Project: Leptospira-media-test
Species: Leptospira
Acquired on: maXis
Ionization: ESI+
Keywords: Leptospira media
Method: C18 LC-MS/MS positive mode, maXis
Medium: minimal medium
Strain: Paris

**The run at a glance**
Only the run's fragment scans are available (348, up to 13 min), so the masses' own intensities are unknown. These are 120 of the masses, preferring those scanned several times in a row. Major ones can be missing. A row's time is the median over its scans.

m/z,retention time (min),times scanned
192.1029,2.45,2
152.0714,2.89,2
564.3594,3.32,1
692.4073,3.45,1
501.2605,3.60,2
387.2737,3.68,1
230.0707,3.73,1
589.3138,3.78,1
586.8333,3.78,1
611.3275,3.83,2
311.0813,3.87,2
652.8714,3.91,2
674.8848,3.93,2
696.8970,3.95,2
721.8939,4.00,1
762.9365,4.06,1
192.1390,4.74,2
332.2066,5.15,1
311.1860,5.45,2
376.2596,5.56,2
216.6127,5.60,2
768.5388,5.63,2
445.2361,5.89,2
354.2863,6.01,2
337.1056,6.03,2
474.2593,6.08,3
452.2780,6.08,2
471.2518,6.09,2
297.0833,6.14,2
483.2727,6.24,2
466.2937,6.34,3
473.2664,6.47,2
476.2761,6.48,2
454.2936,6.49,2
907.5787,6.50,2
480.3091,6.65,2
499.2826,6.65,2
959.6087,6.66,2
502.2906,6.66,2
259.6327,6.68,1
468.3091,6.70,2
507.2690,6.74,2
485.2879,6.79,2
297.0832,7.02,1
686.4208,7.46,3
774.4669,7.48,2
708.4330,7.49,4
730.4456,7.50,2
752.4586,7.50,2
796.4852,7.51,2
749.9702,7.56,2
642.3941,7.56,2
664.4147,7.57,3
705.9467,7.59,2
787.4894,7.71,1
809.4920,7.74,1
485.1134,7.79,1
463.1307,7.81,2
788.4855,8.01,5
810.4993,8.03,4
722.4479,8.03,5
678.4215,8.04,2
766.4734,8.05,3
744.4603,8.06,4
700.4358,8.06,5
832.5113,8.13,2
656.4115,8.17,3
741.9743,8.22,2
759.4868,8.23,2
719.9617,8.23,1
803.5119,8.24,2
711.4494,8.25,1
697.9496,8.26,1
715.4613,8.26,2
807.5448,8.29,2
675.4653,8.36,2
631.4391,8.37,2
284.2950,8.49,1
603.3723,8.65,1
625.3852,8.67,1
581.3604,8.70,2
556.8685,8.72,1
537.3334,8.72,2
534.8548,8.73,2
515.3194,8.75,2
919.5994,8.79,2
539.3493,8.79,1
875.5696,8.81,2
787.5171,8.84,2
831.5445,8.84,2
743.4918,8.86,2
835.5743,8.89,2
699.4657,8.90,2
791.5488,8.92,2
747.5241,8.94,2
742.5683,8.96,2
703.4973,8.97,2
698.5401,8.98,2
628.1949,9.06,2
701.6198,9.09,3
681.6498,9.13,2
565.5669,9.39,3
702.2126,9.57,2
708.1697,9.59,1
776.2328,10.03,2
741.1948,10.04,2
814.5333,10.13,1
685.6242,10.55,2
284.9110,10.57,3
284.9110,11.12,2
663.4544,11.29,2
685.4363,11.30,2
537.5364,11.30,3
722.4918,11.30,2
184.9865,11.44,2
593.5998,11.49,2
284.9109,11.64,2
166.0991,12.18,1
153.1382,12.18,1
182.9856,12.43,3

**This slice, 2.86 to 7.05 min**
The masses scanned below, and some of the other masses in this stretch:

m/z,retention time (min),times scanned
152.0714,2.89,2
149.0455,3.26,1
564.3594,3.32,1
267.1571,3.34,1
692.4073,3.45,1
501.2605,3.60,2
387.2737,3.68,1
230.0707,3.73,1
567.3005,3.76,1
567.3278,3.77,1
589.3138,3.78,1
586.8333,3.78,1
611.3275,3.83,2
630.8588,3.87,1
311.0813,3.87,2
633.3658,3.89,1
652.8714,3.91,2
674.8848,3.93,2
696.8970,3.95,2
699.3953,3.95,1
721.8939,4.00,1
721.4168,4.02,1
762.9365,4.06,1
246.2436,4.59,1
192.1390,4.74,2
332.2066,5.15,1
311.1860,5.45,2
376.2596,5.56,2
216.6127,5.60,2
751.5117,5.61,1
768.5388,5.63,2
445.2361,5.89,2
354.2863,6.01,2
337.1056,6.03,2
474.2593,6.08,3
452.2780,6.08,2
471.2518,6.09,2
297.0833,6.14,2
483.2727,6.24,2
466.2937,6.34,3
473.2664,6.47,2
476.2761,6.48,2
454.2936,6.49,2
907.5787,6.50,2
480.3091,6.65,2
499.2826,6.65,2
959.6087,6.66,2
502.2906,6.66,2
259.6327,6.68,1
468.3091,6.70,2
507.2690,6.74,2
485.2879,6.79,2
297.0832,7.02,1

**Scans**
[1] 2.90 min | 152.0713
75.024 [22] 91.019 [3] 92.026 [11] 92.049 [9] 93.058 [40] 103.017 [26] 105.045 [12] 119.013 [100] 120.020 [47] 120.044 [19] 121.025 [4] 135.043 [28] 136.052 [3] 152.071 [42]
C8H10NO2+; most likely C8H9NO2 as [M+H]+. No structure assigned.
Peak assignments:
  152.071: precursor
  135.043: C8H7O2+ (loss of NH3)
  120.044: C7H6NO+ (loss of CH4O)
  120.020: C7H4O2+•
  93.058: C6H7N+•
  92.049: C6H6N+ (loss of C2H4O2)
  92.026: C6H4O+•
Chance of each structure for C8H9NO2 [M+H]+:
  Methyl 3-aminobenzoate, COC(=O)c1cccc(N)c1 0.49
  Methyl 4-aminobenzoate, COC(=O)c1ccc(N)cc1 0.25
  other 0.26

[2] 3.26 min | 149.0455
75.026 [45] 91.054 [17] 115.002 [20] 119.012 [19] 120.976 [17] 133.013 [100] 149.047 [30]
Small ions: 91.054 C7H7+. Commonly read as 91.054 (benzyl or tropylium), though other structures fit. Tentative formulas, best first: C6H13S2+, score 0.46. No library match.

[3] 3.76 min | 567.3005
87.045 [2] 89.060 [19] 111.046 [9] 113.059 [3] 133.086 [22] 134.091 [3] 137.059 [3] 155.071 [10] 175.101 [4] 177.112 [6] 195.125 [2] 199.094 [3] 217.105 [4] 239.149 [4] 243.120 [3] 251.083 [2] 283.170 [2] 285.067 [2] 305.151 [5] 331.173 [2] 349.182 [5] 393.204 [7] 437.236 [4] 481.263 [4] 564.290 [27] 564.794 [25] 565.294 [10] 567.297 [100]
Small ions: 133.086 C6H13O3+, 89.060 C4H9O2+, 87.045 C4H7O2+. Commonly read as 133.086 (polyethylene glycol unit), 89.060 (polyethylene glycol unit), though other structures fit. No formula scored well. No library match.

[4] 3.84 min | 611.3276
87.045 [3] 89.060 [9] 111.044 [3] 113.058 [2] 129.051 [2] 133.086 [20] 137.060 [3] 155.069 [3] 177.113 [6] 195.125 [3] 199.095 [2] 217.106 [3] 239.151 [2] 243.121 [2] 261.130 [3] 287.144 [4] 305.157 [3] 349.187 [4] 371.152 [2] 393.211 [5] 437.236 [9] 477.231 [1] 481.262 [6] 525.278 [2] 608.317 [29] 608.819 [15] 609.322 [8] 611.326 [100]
Small ions: 137.060 C8H9O2+, 89.060 C4H9O2+. Commonly read as 89.060 (polyethylene glycol unit), though other structures fit. No formula scored well. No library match.

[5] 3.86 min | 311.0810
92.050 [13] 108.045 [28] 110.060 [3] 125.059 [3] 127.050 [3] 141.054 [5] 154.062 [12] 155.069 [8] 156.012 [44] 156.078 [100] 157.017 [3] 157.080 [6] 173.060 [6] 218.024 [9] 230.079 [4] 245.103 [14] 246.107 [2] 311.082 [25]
Likely Sulfadimethoxine, COc1cc(NS(=O)(=O)c2ccc(N)cc2)nc(OC)n1 (C12H14N4O4S, [M+H]+). Class: Benzene and substituted derivatives.
Peak assignments:
  311.082: precursor
  245.103: C12H13N4O2+ (loss of H2O2S)
  218.024: C6H8N3O4S+ from *S(=O)(=O)Nc1cc(OC)nc(OC)n1
  156.012: C6H6NO2S+ from *S(=O)(=O)c1ccc(N)cc1
  155.069: C8H11O3+ (loss of C4H4N4OS)
  154.062: C6H8N3O2+ from *Nc1cc(OC)nc(OC)n1
  141.054: C7H9O3+ (loss of C5H6N4OS)
  108.045: C6H6NO+
  92.050: C6H6N+ from *c1ccc(N)cc1
Chance of each structure for C12H14N4O4S [M+H]+:
  Sulfadimethoxine, COc1cc(NS(=O)(=O)c2ccc(N)cc2)nc(OC)n1 0.79
  sulphamoprine, COc1cc(OC)nc(NS(=O)(=O)c2ccc(N)cc2)n1 0.09
  Sulfadoxine, COc1ncnc(NS(=O)(=O)c2ccc(N)cc2)c1OC 0.05
  other 0.07

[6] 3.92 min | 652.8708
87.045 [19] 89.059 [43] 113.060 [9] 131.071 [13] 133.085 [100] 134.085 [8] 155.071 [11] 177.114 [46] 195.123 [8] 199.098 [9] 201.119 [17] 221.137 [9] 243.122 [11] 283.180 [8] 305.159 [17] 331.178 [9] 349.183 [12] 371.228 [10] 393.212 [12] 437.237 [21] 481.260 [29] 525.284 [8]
Small ions: 155.071 C8H11O3+, 131.071 C6H11O3+, 113.060 C6H9O2+, 89.059 C4H9O2+. Commonly read as 89.059 (polyethylene glycol unit), though other structures fit. No formula scored well. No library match.

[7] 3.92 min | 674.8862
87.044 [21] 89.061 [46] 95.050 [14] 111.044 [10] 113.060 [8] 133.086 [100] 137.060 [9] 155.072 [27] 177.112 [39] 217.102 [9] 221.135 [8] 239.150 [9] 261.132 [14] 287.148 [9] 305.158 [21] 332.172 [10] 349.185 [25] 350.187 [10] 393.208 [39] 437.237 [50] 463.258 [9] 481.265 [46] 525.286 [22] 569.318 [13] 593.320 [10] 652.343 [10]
Small ions: 113.060 C6H9O2+, 87.044 C4H7O2+. No formula scored well. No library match.

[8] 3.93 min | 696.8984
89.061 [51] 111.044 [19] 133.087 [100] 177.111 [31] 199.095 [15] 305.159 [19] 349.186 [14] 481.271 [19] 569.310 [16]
Small ions: 133.087 C6H13O3+, 111.044 C6H7O2+. Commonly read as 133.087 (polyethylene glycol unit), though other structures fit. No formula scored well. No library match.

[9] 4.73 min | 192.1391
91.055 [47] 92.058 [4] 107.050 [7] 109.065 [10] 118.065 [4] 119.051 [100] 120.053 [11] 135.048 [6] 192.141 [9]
Ion formula C12H18NO+; adduct and structure open. A better scan would help confirm this.

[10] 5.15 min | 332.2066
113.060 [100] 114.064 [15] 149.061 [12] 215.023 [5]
Best ion formula, uncertain: C16H30NO6+.
Peak assignments:
  113.060: C6H9O2+
Chance of each structure for C16H26O6 [M+NH4]+:
  C=C(C)C(=O)OCCOCCCCOCCOC(=O)C(=C)C 0.38
  other 0.62

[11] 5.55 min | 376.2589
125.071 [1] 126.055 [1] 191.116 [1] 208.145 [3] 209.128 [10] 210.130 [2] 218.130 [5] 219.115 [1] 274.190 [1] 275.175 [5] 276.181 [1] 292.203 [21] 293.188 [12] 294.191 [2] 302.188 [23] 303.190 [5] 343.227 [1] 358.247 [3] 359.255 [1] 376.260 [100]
Likely CC(C)(C)C(=O)Nc1cc(NC(=O)C(C)(C)C)cc(NC(=O)C(C)(C)C)c1 (C21H33N3O3, [M+H]+). Class: Benzene and substituted derivatives.
Peak assignments:
  376.260: precursor
  358.247: C21H32N3O2+ (loss of H2O)
  292.203: C16H26N3O2+ from *Nc1cc(NC(=O)C(C)(C)C)cc(NC(=O)C(C)(C)C)c1
  275.175: C16H23N2O2+ from *c1cc(NC(=O)C(C)(C)C)cc(NC(=O)C(C)(C)C)c1
  218.130: C12H16N3O+ (loss of C9H18O2)
  209.128: C11H17N2O2+ (loss of C10H17NO)
  208.145: C11H18N3O+ (loss of C10H16O2)
  126.055: C6H8NO2+
  125.071: C6H9N2O+
Chance of each structure for C21H33N3O3 [M+H]+:
  CC(C)(C)C(=O)Nc1cc(NC(=O)C(C)(C)C)cc(NC(=O)C(C)(C)C)c1 0.71
  other 0.29

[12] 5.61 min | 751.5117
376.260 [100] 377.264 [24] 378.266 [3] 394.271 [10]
Elutes with scan 11, and the two masses fit one molecule, C21H33N3O3, as [M+H]+ there and [2M+H]+ here. [2M+H]+ of C21H33N3O3; best candidate, uncertain: CC(C)(C)C(=O)Nc1cc(NC(=O)C(C)(C)C)cc(NC(=O)C(C)(C)C)c1. Another ion of the same compound would help confirm this.
Peak assignments:
  394.271: C21H36N3O4+
  376.260: C21H34N3O3+

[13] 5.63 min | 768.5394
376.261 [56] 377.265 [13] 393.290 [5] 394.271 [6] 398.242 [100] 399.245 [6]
Comes out with scan 11, and together they fit one molecule, C21H33N3O3, as [M+H]+ there and [2M+NH4]+ here. [2M+NH4]+ of C21H33N3O3; best candidate, uncertain: CC(C)(C)C(=O)Nc1cc(NC(=O)C(C)(C)C)cc(NC(=O)C(C)(C)C)c1. Another ion of the same compound would help confirm this.
Peak assignments:
  398.242: C23H32N3O3+
  393.290: C26H37N2O+

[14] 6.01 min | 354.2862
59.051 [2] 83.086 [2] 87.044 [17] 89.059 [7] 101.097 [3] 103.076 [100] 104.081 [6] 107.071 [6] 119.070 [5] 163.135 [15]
C17H40NO6+; most likely C17H36O6 as [M+NH4]+. No structure assigned.
Peak assignments:
  163.135: C11H17N+•
  119.070: C5H11O3+
  107.071: C4H11O3+
  103.076: C5H11O2+
  89.059: C4H9O2+
  87.044: C4H7O2+
Chance of each structure for C17H36O6 [M+NH4]+:
  CCCCOCCOCCOCOCCOCCOCCCC 0.42
  other 0.58

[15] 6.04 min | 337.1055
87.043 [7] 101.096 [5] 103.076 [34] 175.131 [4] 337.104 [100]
[M+Na]+ of C18H18O5; best candidate, uncertain: Diethylene glycol dibenzoate, O=C(OCCOCCOC(=O)c1ccccc1)c1ccccc1.
Peak assignments:
  337.104: precursor
  103.076: C5H11O2+
  101.096: C6H13O+
  87.043: C4H7O2+
Chance of each structure for C18H18O5 [M+Na]+:
  Diethylene glycol dibenzoate, O=C(OCCOCCOC(=O)c1ccccc1)c1ccccc1 0.64
  other 0.36

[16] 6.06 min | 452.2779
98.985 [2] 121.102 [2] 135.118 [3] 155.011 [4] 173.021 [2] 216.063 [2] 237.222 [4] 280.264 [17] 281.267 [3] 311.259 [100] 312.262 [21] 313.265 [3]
LPE 16:1, C21H42NO7P, [M+H]+; lysophosphatidylethanolamine by its class-specific fragments.
Peak assignments:
  311.259: C19H35O3+ (loss of C2H8NO4P)
  280.264: C18H34NO+ (loss of C3H9O6P)
  155.011: C3H8O5P+

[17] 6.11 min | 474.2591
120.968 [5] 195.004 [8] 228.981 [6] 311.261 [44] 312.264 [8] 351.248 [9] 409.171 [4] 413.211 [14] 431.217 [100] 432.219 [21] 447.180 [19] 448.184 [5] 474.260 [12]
Elutes with scan 16, and together they fit one molecule, C21H42NO7P, as [M+H]+ there and [M+Na]+ here. That would make the ion C21H42NNaO7P+.
Peak assignments:
  474.260: precursor
  431.217: C19H37NaO7P+ (loss of C2H5N)
  120.968: C2H2O4P+

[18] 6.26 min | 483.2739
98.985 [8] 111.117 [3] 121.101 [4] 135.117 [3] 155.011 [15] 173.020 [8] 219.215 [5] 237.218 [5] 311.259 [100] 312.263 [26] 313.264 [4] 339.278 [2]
A weak lead: LPG 16:1, C22H43O9P, [M+H]+.
Peak assignments:
  311.259: C19H35O3+ (loss of C3H9O6P)
  173.020: C3H10O6P+
  155.011: C3H8O5P+
  121.101: C9H13+

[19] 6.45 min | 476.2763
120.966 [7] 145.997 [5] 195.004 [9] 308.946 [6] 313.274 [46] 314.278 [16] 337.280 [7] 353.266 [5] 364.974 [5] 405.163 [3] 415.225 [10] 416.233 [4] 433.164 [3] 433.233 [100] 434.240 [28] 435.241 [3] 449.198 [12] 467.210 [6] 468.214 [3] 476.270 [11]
A weak lead: LPE 16:0, C21H44NO7P, [M+Na]+.
Peak assignments:
  476.270: precursor
  433.233: C19H39NaO7P+ (loss of C2H5N)
  353.266: C19H38NaO4+ (loss of C2H6NO3P)
  313.274: C19H37O3+ (loss of C2H7NNaO4P)
  145.997: C2H6NNaO3P+

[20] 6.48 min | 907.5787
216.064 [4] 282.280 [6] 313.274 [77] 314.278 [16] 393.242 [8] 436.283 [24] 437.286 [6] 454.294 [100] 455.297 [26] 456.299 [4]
Appears at about the same time as scan 19, and the two masses fit one molecule, C21H44NO7P, as [M+Na]+ there and [2M+H]+ here. The ion is then C42H89N2O14P2+.
Peak assignments:
  313.274: C19H37O3+
  282.280: C18H36NO+

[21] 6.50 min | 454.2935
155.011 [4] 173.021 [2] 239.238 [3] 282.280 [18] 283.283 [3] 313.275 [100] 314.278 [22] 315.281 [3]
Appears at about the same time as scan 19, and the two masses fit one molecule, C21H44NO7P, as [M+Na]+ there and [M+H]+ here. LPE 16:0, C21H44NO7P, [M+H]+; lysophosphatidylethanolamine by its class-specific fragments.
Peak assignments:
  313.275: C19H37O3+ (loss of C2H8NO4P)
  282.280: C18H36NO+ (loss of C3H9O6P)

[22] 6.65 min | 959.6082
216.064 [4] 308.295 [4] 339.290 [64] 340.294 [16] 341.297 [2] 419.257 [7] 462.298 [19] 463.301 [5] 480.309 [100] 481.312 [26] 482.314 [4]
Ion formula C46H93N2O14P2+; adduct and structure open. Class: Glycerophospholipids.
Peak assignments:
  216.064: C5H15NO6P+

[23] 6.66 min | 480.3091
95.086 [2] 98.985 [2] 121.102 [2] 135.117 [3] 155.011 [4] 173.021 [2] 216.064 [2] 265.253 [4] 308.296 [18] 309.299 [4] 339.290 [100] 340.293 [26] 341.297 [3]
Lipid: LPE 18:1 (C23H46NO7P, [M+H]+).
Peak assignments:
  339.290: C21H39O3+ (loss of C2H8NO4P)
  308.296: C20H38NO+ (loss of C3H9O6P)

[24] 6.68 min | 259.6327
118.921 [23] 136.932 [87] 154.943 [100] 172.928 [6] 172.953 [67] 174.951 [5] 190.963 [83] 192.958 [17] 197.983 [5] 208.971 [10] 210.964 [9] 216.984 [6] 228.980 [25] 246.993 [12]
Likely inorganic or metal-containing ion.

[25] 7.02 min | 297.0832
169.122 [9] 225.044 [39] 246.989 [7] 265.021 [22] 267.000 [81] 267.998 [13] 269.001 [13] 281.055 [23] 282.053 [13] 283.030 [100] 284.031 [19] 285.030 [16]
Likely siloxane background ion. A better scan would help confirm this.

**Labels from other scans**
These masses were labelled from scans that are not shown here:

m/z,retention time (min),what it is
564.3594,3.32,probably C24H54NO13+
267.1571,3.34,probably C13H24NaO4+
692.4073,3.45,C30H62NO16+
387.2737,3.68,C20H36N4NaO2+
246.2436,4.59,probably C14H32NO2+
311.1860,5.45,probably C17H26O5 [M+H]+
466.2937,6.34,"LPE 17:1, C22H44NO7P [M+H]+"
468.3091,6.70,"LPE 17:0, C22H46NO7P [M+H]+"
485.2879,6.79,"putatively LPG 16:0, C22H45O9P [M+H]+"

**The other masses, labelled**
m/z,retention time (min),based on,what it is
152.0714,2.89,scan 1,probably C8H9NO2 [M+H]+
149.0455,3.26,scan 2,not assigned
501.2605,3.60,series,"likely an ethoxylated polymer, one of a series with steps of C2H4O"
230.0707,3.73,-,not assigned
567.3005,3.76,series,"likely an ethoxylated polymer, one of a series with steps of C2H4O"
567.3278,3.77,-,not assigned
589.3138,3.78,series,"likely an ethoxylated polymer, one of a series with steps of C2H4O"
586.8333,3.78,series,"likely an ethoxylated polymer, one of a series with steps of C2H4O"
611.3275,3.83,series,"likely an ethoxylated polymer, one of a series with steps of C2H4O"
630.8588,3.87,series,"likely an ethoxylated polymer, one of a series with steps of C2H4O"
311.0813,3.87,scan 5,"likely Sulfadimethoxine, C12H14N4O4S [M+H]+, often an added standard"
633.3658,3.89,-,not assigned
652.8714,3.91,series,"likely an ethoxylated polymer, one of a series with steps of C2H4O"
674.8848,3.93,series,"likely an ethoxylated polymer, one of a series with steps of C2H4O"
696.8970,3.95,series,"likely an ethoxylated polymer, one of a series with steps of C2H4O"
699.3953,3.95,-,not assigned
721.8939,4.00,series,"likely an ethoxylated polymer, one of a series with steps of C2H4O"
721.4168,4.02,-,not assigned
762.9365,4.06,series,"likely an ethoxylated polymer, one of a series with steps of C2H4O"
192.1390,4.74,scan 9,probably C12H18NO+
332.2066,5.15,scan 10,tentatively C16H30NO6+
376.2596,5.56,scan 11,"likely CC(C)(C)C(=O)Nc1cc(NC(=O)C(C)(C)C)cc(NC(=O)C(C)(C)C)c1, C21H33N3O3 [M+H]+, usually a lab contaminant"
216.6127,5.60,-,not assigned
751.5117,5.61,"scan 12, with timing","probably [2M+H]+ of the molecule that gives 376.2596 (C21H33N3O3), usually a lab contaminant"
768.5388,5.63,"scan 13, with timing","probably [2M+NH4]+ of the molecule that gives 376.2596 (C21H33N3O3), usually a lab contaminant"
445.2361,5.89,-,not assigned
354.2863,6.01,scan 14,probably C17H36O6 [M+NH4]+
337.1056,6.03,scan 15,"tentatively Diethylene glycol dibenzoate, C18H18O5 [M+Na]+, usually a lab contaminant"
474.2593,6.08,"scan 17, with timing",probably [M+Na]+ of the molecule that gives 452.2780 (LPE 16:1)
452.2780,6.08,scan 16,"LPE 16:1, C21H42NO7P [M+H]+"
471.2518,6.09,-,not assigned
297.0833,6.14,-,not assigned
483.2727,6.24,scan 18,"tentatively LPG 16:1, C22H43O9P [M+H]+"
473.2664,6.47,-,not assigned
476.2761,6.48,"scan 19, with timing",probably [M+Na]+ of the molecule that gives 454.2936 (LPE 16:0)
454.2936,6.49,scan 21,"LPE 16:0, C21H44NO7P [M+H]+"
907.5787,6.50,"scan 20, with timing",probably [2M+H]+ of the molecule that gives 454.2936 (LPE 16:0)
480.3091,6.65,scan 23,"LPE 18:1, C23H46NO7P [M+H]+"
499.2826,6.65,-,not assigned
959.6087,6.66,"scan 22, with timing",probably [2M+H]+ of the molecule that gives 480.3091 (LPE 18:1)
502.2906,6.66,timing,probably [M+Na]+ of the molecule that gives 480.3091 (LPE 18:1)
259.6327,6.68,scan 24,probably an inorganic or metal-containing ion
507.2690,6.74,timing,probably [M+Na]+ of the molecule that gives 485.2879 (putatively LPG 16:0)
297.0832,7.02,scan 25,probably a siloxane background ion

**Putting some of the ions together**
- At 5.56 min, 3 masses probably come from one molecule, likely CC(C)(C)C(=O)Nc1cc(NC(=O)C(C)(C)C)cc(NC(=O)C(C)(C)C)c1 (C21H33N3O3), usually a lab contaminant: 376.2596 [M+H]+, 751.5117 [2M+H]+ and 768.5388 [2M+NH4]+.
- At 6.08 min, 2 masses probably come from one molecule, LPE 16:1 (C21H42NO7P): 452.2780 [M+H]+ and 474.2593 [M+Na]+.
- At 6.49 min, 3 masses probably come from one molecule, LPE 16:0 (C21H44NO7P): 454.2936 [M+H]+, 476.2761 [M+Na]+ and 907.5787 [2M+H]+.
- At 6.65 min, 3 masses probably come from one molecule, LPE 18:1 (C23H46NO7P): 480.3091 [M+H]+, 502.2906 [M+Na]+ and 959.6087 [2M+H]+.
- At 6.79 min, 2 masses probably come from one molecule, putatively LPG 16:0 (C22H45O9P): 485.2879 [M+H]+ and 507.2690 [M+Na]+.